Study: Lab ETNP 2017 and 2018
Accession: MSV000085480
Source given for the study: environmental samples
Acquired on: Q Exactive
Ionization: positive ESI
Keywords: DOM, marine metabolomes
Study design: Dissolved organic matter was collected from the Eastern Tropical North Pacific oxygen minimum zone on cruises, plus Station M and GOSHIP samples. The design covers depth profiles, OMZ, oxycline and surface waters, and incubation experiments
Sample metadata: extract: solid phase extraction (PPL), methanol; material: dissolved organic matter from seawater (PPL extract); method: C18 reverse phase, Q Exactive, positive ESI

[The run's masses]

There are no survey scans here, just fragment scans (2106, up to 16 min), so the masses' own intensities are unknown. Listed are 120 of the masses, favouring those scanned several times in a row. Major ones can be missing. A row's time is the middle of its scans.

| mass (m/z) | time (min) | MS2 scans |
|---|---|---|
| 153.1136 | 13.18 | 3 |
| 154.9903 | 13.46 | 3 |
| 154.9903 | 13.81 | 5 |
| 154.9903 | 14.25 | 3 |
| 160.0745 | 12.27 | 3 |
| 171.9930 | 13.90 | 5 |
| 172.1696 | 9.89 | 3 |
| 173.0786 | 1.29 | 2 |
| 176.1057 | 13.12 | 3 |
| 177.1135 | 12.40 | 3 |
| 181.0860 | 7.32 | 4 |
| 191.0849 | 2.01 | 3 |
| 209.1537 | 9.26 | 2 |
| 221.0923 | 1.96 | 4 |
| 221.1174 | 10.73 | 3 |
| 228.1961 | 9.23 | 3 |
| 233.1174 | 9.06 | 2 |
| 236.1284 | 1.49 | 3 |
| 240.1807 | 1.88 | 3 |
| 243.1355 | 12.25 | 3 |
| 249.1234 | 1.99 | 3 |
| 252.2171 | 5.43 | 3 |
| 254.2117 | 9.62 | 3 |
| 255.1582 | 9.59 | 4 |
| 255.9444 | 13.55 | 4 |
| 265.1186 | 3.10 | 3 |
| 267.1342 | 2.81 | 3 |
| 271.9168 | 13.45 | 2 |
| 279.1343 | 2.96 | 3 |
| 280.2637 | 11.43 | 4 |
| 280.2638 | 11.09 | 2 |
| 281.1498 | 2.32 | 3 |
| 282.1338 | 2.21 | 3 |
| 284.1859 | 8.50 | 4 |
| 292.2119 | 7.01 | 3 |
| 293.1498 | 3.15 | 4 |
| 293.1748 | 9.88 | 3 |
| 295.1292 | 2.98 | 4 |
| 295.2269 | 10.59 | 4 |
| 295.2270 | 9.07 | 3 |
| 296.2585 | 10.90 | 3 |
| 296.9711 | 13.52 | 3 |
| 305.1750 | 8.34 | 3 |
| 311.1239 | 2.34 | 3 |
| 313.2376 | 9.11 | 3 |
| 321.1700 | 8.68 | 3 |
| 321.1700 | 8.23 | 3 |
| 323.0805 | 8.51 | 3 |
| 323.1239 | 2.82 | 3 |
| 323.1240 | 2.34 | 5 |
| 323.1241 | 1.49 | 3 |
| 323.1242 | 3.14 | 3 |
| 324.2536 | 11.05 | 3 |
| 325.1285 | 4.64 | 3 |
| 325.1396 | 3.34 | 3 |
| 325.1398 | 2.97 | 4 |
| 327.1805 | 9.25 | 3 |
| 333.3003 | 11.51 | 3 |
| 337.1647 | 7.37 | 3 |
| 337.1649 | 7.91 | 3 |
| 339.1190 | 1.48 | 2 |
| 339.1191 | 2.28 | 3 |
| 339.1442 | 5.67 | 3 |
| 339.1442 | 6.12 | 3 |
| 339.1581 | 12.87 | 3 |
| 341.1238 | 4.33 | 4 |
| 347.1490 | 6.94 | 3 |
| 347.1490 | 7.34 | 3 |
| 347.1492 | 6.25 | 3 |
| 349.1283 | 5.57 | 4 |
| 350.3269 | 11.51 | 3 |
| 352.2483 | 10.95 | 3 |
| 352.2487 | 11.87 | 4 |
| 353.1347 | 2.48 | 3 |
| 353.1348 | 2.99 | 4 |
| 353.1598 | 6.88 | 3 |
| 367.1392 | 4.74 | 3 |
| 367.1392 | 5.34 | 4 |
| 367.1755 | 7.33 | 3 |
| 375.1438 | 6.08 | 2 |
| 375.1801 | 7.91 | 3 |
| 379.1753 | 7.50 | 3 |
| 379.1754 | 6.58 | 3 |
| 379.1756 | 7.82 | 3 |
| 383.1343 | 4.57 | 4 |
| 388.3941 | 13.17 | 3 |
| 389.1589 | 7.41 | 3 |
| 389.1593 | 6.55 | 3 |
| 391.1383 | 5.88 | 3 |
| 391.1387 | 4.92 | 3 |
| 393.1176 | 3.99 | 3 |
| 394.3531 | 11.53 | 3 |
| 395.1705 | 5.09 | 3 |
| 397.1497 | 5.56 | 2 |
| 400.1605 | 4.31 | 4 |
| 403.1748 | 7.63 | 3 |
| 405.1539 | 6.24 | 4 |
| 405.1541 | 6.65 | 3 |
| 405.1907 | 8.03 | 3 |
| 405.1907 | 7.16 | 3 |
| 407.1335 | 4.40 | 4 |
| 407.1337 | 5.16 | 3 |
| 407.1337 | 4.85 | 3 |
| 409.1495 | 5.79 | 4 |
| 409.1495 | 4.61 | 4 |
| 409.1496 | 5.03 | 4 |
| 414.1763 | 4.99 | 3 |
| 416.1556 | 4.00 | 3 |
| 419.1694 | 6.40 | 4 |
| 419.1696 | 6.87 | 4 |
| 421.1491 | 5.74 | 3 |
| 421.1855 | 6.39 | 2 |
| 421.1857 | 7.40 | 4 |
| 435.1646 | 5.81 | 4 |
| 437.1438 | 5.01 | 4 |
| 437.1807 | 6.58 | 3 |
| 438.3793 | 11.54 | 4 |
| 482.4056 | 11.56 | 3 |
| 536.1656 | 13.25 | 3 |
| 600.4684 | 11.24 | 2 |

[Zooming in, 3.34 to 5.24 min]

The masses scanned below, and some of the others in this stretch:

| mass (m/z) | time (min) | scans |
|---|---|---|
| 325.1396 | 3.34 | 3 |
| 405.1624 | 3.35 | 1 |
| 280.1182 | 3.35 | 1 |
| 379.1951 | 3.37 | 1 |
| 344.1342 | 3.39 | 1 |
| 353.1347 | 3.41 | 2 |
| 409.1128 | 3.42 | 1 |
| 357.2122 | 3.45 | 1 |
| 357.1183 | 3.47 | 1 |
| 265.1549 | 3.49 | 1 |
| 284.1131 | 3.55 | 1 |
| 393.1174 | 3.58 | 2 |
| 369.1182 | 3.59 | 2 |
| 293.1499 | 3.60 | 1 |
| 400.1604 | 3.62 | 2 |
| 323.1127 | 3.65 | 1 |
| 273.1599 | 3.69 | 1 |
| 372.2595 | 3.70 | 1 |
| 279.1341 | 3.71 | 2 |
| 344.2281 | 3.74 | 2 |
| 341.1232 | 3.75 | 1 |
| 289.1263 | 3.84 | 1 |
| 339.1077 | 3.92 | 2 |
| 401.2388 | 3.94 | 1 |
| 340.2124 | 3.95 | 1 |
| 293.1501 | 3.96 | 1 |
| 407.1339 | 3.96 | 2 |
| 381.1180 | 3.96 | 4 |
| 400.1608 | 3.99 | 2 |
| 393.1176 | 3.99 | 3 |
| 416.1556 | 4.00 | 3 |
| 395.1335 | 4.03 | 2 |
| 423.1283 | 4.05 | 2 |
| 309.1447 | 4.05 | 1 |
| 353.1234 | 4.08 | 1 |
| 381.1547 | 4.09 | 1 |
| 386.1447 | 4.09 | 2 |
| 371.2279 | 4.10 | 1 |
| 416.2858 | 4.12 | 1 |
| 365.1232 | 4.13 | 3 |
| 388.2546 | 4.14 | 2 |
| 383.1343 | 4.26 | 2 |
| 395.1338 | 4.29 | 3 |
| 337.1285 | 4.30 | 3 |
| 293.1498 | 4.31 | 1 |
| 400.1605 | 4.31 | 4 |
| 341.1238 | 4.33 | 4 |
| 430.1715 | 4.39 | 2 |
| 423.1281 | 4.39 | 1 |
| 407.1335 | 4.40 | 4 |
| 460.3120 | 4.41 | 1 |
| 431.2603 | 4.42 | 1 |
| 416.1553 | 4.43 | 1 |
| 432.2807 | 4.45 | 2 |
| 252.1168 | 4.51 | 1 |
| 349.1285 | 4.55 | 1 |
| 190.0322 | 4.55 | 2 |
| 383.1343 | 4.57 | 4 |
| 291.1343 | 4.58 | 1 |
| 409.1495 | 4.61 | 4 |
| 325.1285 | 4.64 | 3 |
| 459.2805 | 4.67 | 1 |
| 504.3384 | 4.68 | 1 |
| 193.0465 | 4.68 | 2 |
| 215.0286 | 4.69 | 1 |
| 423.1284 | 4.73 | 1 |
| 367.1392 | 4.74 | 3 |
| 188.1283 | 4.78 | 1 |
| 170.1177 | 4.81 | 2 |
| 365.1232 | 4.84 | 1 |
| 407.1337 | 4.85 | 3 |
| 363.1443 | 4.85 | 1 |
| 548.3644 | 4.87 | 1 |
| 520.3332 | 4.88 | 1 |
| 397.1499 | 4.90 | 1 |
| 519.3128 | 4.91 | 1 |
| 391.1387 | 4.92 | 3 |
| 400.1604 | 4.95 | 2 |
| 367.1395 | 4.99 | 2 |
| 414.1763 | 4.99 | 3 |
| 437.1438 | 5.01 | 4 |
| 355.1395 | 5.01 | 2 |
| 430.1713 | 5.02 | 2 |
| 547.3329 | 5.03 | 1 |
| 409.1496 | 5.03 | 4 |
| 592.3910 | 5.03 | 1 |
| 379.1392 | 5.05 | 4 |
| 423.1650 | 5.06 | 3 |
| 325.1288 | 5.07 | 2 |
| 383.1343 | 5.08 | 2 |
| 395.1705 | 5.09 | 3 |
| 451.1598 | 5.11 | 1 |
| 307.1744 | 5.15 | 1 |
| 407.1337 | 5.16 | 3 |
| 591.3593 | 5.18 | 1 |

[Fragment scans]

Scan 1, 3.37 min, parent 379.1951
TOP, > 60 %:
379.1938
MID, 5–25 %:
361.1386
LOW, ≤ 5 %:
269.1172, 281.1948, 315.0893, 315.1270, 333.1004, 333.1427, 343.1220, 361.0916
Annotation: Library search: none. Formula: undetermined.

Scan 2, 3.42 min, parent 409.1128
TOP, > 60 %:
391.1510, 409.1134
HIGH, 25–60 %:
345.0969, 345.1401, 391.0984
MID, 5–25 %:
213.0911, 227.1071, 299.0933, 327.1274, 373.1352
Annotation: Ion formula probably C19H21O10+. This scan alone may not settle the call.

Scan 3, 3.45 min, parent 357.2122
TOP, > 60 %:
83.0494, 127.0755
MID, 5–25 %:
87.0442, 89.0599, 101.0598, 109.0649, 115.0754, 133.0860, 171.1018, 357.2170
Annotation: Ion C15H33O9+, likely [M+H]+ of C15H32O9; structure open.
Annotated peaks: 83.0494: C5H7O+; 87.0442: C4H7O2+; 89.0599: C4H9O2+; 101.0598: C5H9O2+; 109.0649: C7H9O+; 115.0754: C6H11O2+; 127.0755: C7H11O2+; 133.0860: C6H13O3+; 171.1018: C9H15O3+

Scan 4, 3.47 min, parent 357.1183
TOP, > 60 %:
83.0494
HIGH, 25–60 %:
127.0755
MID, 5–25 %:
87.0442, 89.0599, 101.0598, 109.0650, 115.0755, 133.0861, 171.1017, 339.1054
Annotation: Composition C16H21O9+; not identified further.
Annotated peaks: 83.0494: C5H7O+; 87.0442: C4H7O2+; 89.0599: C4H9O2+; 101.0598: C5H9O2+; 109.0650: C7H9O+; 115.0755: C6H11O2+; 127.0755: C7H11O2+; 133.0861: C6H13O3+; 171.1017: C9H15O3+

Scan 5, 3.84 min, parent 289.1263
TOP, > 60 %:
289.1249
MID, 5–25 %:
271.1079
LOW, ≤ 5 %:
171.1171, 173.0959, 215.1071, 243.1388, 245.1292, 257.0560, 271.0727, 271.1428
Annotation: Ion formula probably C11H22NaO7+. Another ion of the same compound would help confirm this.

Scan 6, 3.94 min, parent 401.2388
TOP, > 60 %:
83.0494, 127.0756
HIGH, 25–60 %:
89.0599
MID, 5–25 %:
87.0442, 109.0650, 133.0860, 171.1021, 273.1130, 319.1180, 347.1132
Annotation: Ion formula probably C17H37O10+. Another ion of the same compound would help confirm this.
Annotated peaks: 83.0494: C5H7O+; 87.0442: C4H7O2+; 89.0599: C4H9O2+; 109.0650: C7H9O+; 127.0756: C7H11O2+; 133.0860: C6H13O3+; 171.1021: C9H15O3+

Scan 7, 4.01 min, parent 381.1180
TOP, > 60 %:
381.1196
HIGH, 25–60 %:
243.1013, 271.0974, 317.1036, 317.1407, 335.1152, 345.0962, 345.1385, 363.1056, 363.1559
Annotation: Ion C18H21O9+, likely [M+H]+ of C18H20O9; structure open. This scan alone may not settle the call.
Annotated peaks: 243.1013: C15H15O3+; 271.0974: C16H15O4+; 345.0962: C18H17O7+ (loss of 2 H2O); 381.1196: C18H21O9+ (precursor)

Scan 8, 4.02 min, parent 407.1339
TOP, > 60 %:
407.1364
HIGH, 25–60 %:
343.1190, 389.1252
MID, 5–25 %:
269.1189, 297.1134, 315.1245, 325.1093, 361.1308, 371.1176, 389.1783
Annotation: Reads as calcium adduct ion (CaC18H27N2O4S+).

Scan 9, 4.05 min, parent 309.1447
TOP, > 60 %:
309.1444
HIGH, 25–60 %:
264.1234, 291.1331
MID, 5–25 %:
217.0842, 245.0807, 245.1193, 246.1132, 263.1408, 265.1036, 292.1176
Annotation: Composition C15H21N2O5+; not identified further.
Annotated peaks: 245.0807: C14H13O4+; 246.1132: C14H16NO3+ (loss of CH5NO2); 264.1234: C14H18NO4+ (loss of CH3NO); 292.1176: C15H18NO5+ (loss of NH3); 309.1444: C15H21N2O5+ (precursor)

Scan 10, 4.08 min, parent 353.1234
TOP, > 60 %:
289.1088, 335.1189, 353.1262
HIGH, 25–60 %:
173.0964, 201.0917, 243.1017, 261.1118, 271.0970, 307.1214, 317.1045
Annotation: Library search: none. Formula: undetermined.

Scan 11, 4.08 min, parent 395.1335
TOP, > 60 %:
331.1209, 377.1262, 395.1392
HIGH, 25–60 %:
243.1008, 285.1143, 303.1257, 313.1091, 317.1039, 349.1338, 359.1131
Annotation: Composition C19H23O9+; not identified further. This scan alone may not settle the call.

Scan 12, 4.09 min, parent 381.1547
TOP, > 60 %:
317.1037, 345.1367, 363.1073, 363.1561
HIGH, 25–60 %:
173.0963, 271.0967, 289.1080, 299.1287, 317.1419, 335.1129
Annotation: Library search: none. Formula: undetermined. Mass differences fit C2H6O to 335.1129.

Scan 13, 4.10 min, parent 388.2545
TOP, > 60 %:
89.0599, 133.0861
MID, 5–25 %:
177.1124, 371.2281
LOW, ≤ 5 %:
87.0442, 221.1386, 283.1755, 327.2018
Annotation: C16H34O9, seen as [M+NH4]+; assigned to Octaethylene glycol, OCCOCCOCCOCCOCCOCCOCCOCCO.
Chance of each structure for C16H34O9 [M+NH4]+: Octaethylene glycol, OCCOCCOCCOCCOCCOCCOCCOCCO, p=0.91; other, p=0.09
Annotated peaks: 89.0599: C4H9O2+; 133.0861: C6H13O3+; 177.1124: C8H17O4+; 371.2281: C16H35O9+ (loss of NH3)

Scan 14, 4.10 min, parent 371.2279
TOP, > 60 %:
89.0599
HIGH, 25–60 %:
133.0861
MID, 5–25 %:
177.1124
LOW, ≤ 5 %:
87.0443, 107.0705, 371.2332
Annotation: Appears at about the same time as scan 13, and the two masses fit one molecule, C16H34O9, as [M+NH4]+ there and [M+H]+ here. The ion is then C16H35O9+.
Annotated peaks: 89.0599: C4H9O2+; 133.0861: C6H13O3+; 177.1124: C8H17O4+

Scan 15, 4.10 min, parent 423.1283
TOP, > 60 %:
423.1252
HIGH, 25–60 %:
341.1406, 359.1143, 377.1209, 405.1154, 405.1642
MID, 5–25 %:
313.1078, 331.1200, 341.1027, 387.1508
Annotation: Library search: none. Formula: undetermined. Mass differences fit HCl to 387.1508.

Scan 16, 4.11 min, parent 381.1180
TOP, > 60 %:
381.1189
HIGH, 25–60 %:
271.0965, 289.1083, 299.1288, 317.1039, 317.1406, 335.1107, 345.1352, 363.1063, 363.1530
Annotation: Ion formula probably C18H21O9+.
Annotated peaks: 271.0965: C16H15O4+; 289.1083: C16H17O5+ (loss of C2H4O4); 381.1189: C18H21O9+ (precursor)

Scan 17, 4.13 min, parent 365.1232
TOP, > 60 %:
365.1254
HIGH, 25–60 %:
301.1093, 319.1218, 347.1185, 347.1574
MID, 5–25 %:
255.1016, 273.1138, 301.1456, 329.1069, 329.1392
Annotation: Ion C18H21O8+, likely [M+H]+ of C18H20O8; structure open. This scan alone may not settle the call.
Annotated peaks: 255.1016: C16H15O3+; 365.1254: C18H21O8+ (precursor)

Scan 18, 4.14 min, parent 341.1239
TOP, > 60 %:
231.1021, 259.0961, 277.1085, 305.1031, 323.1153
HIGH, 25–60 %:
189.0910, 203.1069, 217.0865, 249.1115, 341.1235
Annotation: Ion C16H21O8+, likely [M+H]+ of C16H20O8; structure open.
Annotated peaks: 189.0910: C12H13O2+; 203.1069: C13H15O2+; 217.0865: C13H13O3+; 231.1021: C14H15O3+; 249.1115: C14H17O4+ (loss of C2H4O4); 259.0961: C15H15O4+; 305.1031: C16H17O6+ (loss of 2 H2O); 341.1235: C16H21O8+ (precursor)

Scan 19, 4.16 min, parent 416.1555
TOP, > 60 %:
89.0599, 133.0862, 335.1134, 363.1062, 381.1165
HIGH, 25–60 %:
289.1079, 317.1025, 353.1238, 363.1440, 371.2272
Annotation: Ion C18H26NO10+, likely [M+NH4]+ of C18H22O10; structure open.
Annotated peaks: 89.0599: C4H9O2+; 133.0862: C6H13O3+; 289.1079: C16H17O5+; 317.1025: C17H17O6+; 335.1134: C17H19O7+; 353.1238: C17H21O8+ (loss of CH5NO2)

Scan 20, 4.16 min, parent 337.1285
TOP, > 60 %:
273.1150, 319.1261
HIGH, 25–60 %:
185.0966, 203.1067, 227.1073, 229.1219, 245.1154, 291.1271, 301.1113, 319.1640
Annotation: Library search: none. Formula: undetermined.

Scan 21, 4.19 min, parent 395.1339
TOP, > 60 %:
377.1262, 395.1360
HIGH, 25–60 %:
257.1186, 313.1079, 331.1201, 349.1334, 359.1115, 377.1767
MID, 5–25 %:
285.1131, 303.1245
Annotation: Ion C19H23O9+, likely [M+H]+ of C19H22O9; structure open.

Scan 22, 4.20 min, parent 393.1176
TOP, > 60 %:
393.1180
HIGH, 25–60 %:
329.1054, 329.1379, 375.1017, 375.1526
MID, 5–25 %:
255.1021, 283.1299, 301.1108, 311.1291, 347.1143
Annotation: Composition C19H21O9+; not identified further. May be an in-source fragment.

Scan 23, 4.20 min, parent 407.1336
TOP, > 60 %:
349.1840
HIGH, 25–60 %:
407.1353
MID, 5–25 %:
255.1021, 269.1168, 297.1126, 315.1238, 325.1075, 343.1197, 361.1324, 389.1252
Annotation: Ion formula probably C20H23O9+. This scan alone may not settle the call.

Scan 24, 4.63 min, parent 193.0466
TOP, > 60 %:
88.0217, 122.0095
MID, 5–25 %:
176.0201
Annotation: Ion C6H13N2OS2+, likely [M+H]+ of C6H12N2OS2; structure open.
Chance of each structure for C6H12N2OS2 [M+H]+: (3-amino-3-oxopropyl) N,N-dimethylcarbamodithioate, CN(C)C(=S)SCCC(N)=O, p=0.42; other, p=0.58
Annotated peaks: 88.0217: C3H6NS+; 122.0095: C3H8NS2+ (loss of C3H5NO); 176.0201: C6H10NOS2+ (loss of NH3)

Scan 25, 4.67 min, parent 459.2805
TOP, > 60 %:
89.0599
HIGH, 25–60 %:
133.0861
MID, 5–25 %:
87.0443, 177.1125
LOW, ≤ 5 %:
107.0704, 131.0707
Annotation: Composition C20H43O11+; not identified further. Likely class: Organooxygen compounds.
Annotated peaks: 87.0443: C4H7O2+; 89.0599: C4H9O2+; 133.0861: C6H13O3+; 177.1125: C8H17O4+

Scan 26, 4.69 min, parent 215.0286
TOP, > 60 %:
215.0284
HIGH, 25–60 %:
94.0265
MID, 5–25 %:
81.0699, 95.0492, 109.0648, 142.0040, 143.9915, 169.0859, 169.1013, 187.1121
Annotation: Elutes with scan 24, and the two masses fit one molecule, C6H12N2OS2, as [M+H]+ there and [M+Na]+ here. Tentatively (3-amino-3-oxopropyl) N,N-dimethylcarbamodithioate, CN(C)C(=S)SCCC(N)=O (C6H12N2OS2, [M+Na]+). Another ion of the same compound would help confirm this.
Annotated peaks: 81.0699: C6H9+; 94.0265: C3H5NNaO+; 95.0492: C6H7O+; 143.9915: C3H7NNaS2+ (loss of C3H5NO); 215.0284: C6H12N2NaOS2+ (precursor)

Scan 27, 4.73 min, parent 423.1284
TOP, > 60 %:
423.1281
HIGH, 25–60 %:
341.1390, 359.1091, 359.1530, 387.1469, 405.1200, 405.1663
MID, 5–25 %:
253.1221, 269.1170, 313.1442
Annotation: Ion formula probably C20H23O10+. This scan alone may not settle the call.
Annotated peaks: 253.1221: C17H17O2+; 269.1170: C17H17O3+; 423.1281: C20H23O10+ (precursor)

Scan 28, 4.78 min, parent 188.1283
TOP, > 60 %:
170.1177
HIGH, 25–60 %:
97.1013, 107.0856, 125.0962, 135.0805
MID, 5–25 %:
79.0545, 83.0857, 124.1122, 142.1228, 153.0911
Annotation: Tentatively 9-amino-9-oxononanoic acid, NC(=O)CCCCCCCC(=O)O (C9H17NO3, [M+H]+).
Chance of each structure for C9H17NO3 [M+H]+: 9-amino-9-oxononanoic acid, NC(=O)CCCCCCCC(=O)O, p=0.53; 8-amino-7-oxononanoic acid, CC(N)C(=O)CCCCCC(=O)O, p=0.07; 8-amino-2-methyl-8-oxooctanoic acid, CC(CCCCCC(N)=O)C(=O)O, p=0.05; other, p=0.35
Annotated peaks: 79.0545: C6H7+; 83.0857: C6H11+; 97.1013: C7H13+ (loss of C2H5NO3); 107.0856: C8H11+; 124.1122: C8H14N+ (loss of CH2O2 + H2O); 125.0962: C8H13O+ (loss of CH5NO2); 135.0805: C9H11O+ (loss of 2 H2O + NH3); 142.1228: C8H16NO+ (loss of CH2O2); 153.0911: C9H13O2+ (loss of H2O + NH3); 170.1177: C9H16NO2+ (loss of H2O)

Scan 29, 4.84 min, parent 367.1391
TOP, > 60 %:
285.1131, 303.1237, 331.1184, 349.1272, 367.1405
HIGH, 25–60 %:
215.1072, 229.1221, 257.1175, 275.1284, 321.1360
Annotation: Ion C18H23O8+, likely [M+H]+ of C18H22O8; structure open.
Annotated peaks: 215.1072: C14H15O2+; 229.1221: C15H17O2+; 257.1175: C16H17O3+; 275.1284: C16H19O4+ (loss of C2H4O4); 285.1131: C17H17O4+; 303.1237: C17H19O5+ (loss of CH2O2 + H2O); 331.1184: C18H19O6+ (loss of 2 H2O); 367.1405: C18H23O8+ (precursor)

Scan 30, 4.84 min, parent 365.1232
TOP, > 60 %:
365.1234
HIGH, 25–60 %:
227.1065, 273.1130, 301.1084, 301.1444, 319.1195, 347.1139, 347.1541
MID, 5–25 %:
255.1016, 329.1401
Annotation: Ion formula probably C18H21O8+.
Annotated peaks: 227.1065: C15H15O2+; 255.1016: C16H15O3+; 273.1130: C16H17O4+ (loss of C2H4O4); 347.1139: C18H19O7+ (loss of H2O); 365.1234: C18H21O8+ (precursor)

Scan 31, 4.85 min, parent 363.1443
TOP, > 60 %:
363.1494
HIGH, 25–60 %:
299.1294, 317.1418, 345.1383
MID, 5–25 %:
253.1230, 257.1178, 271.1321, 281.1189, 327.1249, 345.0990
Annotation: Ion C19H23O7+, likely [M+H]+ of C19H22O7; structure open.

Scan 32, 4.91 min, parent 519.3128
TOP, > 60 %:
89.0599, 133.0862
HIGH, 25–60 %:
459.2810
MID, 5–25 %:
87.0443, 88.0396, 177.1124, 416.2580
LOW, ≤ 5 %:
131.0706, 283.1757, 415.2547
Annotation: Ion C21H47N2O12+, likely [M+NH4]+ of C21H43NO12; structure open.
Chance of each structure for C21H43NO12 [M+NH4]+: NC(=O)OCCOCCOCCOCCOCCOCCOCCOCCOCCOCCO (in silico), p=0.22; other, p=0.78
Annotated peaks: 87.0443: C4H7O2+; 88.0396: C3H6NO2+; 89.0599: C4H9O2+; 133.0862: C6H13O3+; 177.1124: C8H17O4+; 415.2547: C18H39O10+; 459.2810: C20H43O11+ (loss of CH4N2O)

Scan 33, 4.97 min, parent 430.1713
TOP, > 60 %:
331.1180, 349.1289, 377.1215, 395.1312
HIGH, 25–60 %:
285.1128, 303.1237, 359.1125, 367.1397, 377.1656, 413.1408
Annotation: Ion C19H28NO10+, likely [M+NH4]+ of C19H24O10; structure open.
Annotated peaks: 285.1128: C17H17O4+; 303.1237: C17H19O5+; 331.1180: C18H19O6+; 349.1289: C18H21O7+; 359.1125: C19H19O7+; 367.1397: C18H23O8+ (loss of CH5NO2)

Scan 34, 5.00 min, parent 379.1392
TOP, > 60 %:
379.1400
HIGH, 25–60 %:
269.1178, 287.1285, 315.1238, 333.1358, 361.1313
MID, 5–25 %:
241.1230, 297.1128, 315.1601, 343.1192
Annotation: Composition C19H23O8+; not identified further.
Annotated peaks: 241.1230: C16H17O2+; 269.1178: C17H17O3+; 287.1285: C17H19O4+ (loss of C2H4O4); 297.1128: C18H17O4+; 315.1238: C18H19O5+ (loss of CH2O2 + H2O); 379.1400: C19H23O8+ (precursor)

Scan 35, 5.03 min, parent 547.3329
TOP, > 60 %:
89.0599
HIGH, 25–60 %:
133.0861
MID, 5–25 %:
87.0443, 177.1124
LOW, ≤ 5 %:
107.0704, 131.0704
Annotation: [M+H]+ of C24H50O13, probably dodecaethylene glycol, OCCOCCOCCOCCOCCOCCOCCOCCOCCOCCOCCOCCO.
Chance of each structure for C24H50O13 [M+H]+: dodecaethylene glycol, OCCOCCOCCOCCOCCOCCOCCOCCOCCOCCOCCOCCO, p=0.84; other, p=0.16
Annotated peaks: 87.0443: C4H7O2+; 89.0599: C4H9O2+; 133.0861: C6H13O3+; 177.1124: C8H17O4+

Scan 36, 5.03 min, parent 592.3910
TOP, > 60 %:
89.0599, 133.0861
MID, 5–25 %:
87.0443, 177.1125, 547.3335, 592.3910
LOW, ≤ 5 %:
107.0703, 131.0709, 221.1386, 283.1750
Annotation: Ion C26H58NO13+, likely [M+NH4]+ of C26H54O13; structure open.
Chance of each structure for C26H54O13 [M+NH4]+: CCOCCOCCOCCOCCOCCOCCOCCOCCOCCOCCOCCOCCO, p=0.43; OCCOCCOCCOCCOCCOCCCCOCCOCCOCCOCCOCCOCCO, p=0.05; other, p=0.52
Annotated peaks: 87.0443: C4H7O2+; 89.0599: C4H9O2+; 133.0861: C6H13O3+; 177.1125: C8H17O4+; 547.3335: C24H51O13+ (loss of C2H7N); 592.3910: C26H58NO13+ (precursor)

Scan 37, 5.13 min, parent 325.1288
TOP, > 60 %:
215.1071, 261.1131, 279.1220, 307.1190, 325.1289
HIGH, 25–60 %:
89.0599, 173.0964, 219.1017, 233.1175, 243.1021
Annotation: Ion C16H21O7+, likely [M+H]+ of C16H20O7; structure open.
Annotated peaks: 89.0599: C4H9O2+; 173.0964: C12H13O+; 215.1071: C14H15O2+; 219.1017: C13H15O3+; 233.1175: C14H17O3+ (loss of C2H4O4); 243.1021: C15H15O3+; 261.1131: C15H17O4+ (loss of CH2O2 + H2O); 279.1220: C15H19O5+ (loss of CH2O2); 325.1289: C16H21O7+ (precursor)

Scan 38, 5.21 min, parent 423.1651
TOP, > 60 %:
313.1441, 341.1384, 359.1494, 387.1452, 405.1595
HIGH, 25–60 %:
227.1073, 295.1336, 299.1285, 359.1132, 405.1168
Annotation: Ion C21H27O9+, likely [M+H]+ of C21H26O9; structure open. Likely class: Prenol lipids.
Annotated peaks: 227.1073: C15H15O2+; 295.1336: C19H19O3+; 299.1285: C18H19O4+; 313.1441: C19H21O4+; 341.1384: C20H21O5+; 359.1132: C19H19O7+; 359.1494: C20H23O6+ (loss of CH2O2 + H2O); 387.1452: C21H23O7+ (loss of 2 H2O)

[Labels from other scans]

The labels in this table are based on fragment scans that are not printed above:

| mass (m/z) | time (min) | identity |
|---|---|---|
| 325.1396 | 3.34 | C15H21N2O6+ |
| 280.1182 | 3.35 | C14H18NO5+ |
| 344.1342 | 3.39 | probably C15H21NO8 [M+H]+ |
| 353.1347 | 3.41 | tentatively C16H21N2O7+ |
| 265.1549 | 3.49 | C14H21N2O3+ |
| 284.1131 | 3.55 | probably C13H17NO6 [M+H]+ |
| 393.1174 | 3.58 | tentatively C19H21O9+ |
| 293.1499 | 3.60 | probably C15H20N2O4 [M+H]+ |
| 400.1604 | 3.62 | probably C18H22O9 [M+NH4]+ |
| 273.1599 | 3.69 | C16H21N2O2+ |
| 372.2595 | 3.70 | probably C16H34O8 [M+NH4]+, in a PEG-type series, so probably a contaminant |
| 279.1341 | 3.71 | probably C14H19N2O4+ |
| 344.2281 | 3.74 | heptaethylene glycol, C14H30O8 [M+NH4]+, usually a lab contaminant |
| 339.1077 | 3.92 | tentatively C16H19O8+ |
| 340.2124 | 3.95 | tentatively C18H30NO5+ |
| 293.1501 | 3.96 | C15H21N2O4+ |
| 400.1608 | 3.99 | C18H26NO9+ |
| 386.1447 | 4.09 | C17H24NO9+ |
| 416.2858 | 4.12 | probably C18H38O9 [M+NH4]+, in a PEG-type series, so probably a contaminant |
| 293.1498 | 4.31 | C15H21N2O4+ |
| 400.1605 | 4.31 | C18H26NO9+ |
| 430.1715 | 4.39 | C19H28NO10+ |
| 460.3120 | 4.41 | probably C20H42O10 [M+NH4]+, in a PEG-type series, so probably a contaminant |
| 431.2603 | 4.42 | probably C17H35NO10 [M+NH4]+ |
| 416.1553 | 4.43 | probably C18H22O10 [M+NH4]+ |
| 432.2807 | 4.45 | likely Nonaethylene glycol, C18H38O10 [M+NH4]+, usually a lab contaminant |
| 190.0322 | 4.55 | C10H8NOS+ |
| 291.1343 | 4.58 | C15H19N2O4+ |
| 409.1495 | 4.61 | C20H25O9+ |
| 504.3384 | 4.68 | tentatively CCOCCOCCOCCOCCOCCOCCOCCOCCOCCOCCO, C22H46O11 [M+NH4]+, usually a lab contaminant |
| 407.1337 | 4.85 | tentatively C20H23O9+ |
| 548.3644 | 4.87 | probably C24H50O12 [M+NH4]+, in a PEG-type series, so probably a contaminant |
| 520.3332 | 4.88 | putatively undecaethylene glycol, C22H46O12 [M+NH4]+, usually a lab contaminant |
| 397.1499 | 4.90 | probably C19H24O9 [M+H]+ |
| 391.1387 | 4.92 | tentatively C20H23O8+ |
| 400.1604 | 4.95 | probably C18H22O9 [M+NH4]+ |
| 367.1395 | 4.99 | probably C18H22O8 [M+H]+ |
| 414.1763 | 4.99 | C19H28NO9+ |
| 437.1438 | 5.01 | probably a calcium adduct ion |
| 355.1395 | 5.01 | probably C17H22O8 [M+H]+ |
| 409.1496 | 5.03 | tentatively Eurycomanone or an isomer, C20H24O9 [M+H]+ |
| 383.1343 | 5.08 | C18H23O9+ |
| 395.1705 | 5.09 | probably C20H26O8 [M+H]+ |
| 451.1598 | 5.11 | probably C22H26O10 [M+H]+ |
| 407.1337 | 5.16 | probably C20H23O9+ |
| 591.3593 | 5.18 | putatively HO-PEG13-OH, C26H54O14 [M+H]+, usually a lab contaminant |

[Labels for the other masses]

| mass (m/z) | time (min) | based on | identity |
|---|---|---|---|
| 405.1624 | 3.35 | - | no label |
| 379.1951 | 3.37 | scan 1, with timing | probably [M+Na]+ of the molecule that gives 357.2122 (C15H32O9) |
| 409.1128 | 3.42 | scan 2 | tentatively C19H21O10+ |
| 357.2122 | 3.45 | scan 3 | probably C15H32O9 [M+H]+ |
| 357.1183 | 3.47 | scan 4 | C16H21O9+ |
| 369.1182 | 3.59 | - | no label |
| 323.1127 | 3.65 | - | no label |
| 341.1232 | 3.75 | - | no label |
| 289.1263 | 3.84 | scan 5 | tentatively C11H22NaO7+ |
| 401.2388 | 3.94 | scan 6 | tentatively C17H37O10+ |
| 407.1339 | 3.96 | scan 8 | probably a calcium adduct ion |
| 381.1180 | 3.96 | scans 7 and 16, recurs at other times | probably C18H20O9 [M+H]+ (perhaps background, or a peak's tail) |
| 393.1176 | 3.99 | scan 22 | probably C19H21O9+ |
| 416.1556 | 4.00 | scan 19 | probably C18H22O10 [M+NH4]+ |
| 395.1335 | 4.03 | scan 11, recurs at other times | probably C19H23O9+ (perhaps background, or a peak's tail) |
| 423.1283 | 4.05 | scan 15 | no label |
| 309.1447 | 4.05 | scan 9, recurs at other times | C15H21N2O5+ (perhaps background, or a peak's tail) |
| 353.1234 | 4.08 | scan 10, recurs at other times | no label (perhaps background, or a peak's tail) |
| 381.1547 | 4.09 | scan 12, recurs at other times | no label (perhaps background, or a peak's tail) |
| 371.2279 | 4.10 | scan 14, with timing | probably [M+H]+ of the molecule that gives 388.2546 (Octaethylene glycol), usually a lab contaminant |
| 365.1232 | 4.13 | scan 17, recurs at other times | probably C18H20O8 [M+H]+ (perhaps background, or a peak's tail) |
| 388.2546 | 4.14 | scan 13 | Octaethylene glycol, C16H34O9 [M+NH4]+, usually a lab contaminant |
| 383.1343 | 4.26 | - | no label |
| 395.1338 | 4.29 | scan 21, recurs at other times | probably C19H22O9 [M+H]+ (perhaps background, or a peak's tail) |
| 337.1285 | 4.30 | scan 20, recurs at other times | no label (perhaps background, or a peak's tail) |
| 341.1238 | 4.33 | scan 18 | probably C16H20O8 [M+H]+ |
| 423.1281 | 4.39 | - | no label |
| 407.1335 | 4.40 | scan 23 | tentatively C20H23O9+ |
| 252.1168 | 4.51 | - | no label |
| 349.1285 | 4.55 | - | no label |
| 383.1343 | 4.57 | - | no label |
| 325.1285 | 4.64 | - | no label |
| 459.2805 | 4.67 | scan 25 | C20H43O11+, in a PEG-type series, so probably a contaminant |
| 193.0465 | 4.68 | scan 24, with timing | probably [M+H]+ of the molecule that gives 215.0286 (C6H12N2OS2), usually a lab contaminant |
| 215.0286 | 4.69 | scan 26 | tentatively (3-amino-3-oxopropyl) N,N-dimethylcarbamodithioate, C6H12N2OS2 [M+Na]+, usually a lab contaminant |
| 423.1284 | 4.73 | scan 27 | tentatively C20H23O10+ |
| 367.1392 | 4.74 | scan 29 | probably C18H22O8 [M+H]+ |
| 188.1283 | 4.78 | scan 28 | tentatively 9-amino-9-oxononanoic acid, C9H17NO3 [M+H]+ |
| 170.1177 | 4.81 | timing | probably [M+H-H2O]+ of the molecule that gives 188.1283 (tentatively 9-amino-9-oxononanoic acid) |
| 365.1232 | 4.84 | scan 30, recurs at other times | tentatively C18H21O8+ (perhaps background, or a peak's tail) |
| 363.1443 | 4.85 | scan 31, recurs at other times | probably C19H22O7 [M+H]+ (perhaps background, or a peak's tail) |
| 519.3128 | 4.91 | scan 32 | probably C21H43NO12 [M+NH4]+ |
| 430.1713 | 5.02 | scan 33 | probably C19H24O10 [M+NH4]+ |
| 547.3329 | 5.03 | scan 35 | likely dodecaethylene glycol, C24H50O13 [M+H]+, usually a lab contaminant |
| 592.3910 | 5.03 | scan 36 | probably C26H54O13 [M+NH4]+, in a PEG-type series, so probably a contaminant |
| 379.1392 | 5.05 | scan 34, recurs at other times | C19H23O8+ (perhaps background, or a peak's tail) |
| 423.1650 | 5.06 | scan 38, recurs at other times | probably C21H26O9 [M+H]+ (perhaps background, or a peak's tail) |
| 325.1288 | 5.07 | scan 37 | probably C16H20O7 [M+H]+ |
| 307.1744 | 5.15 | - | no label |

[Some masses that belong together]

- At 3.45 min, 2 masses probably come from one molecule, C15H32O9: 357.2122 [M+H]+ and 379.1951 [M+Na]+.
- At 4.14 min, 2 masses probably come from one molecule, Octaethylene glycol (C16H34O9), usually a lab contaminant: 388.2546 [M+NH4]+ and 371.2279 [M+H]+.
- At 4.69 min, 2 masses probably come from one molecule, tentatively (3-amino-3-oxopropyl) N,N-dimethylcarbamodithioate (C6H12N2OS2), usually a lab contaminant: 215.0286 [M+Na]+ and 193.0465 [M+H]+.
- At 4.78 min, 2 masses probably come from one molecule, tentatively 9-amino-9-oxononanoic acid (C9H17NO3): 188.1283 [M+H]+ and 170.1177 [M+H-H2O]+.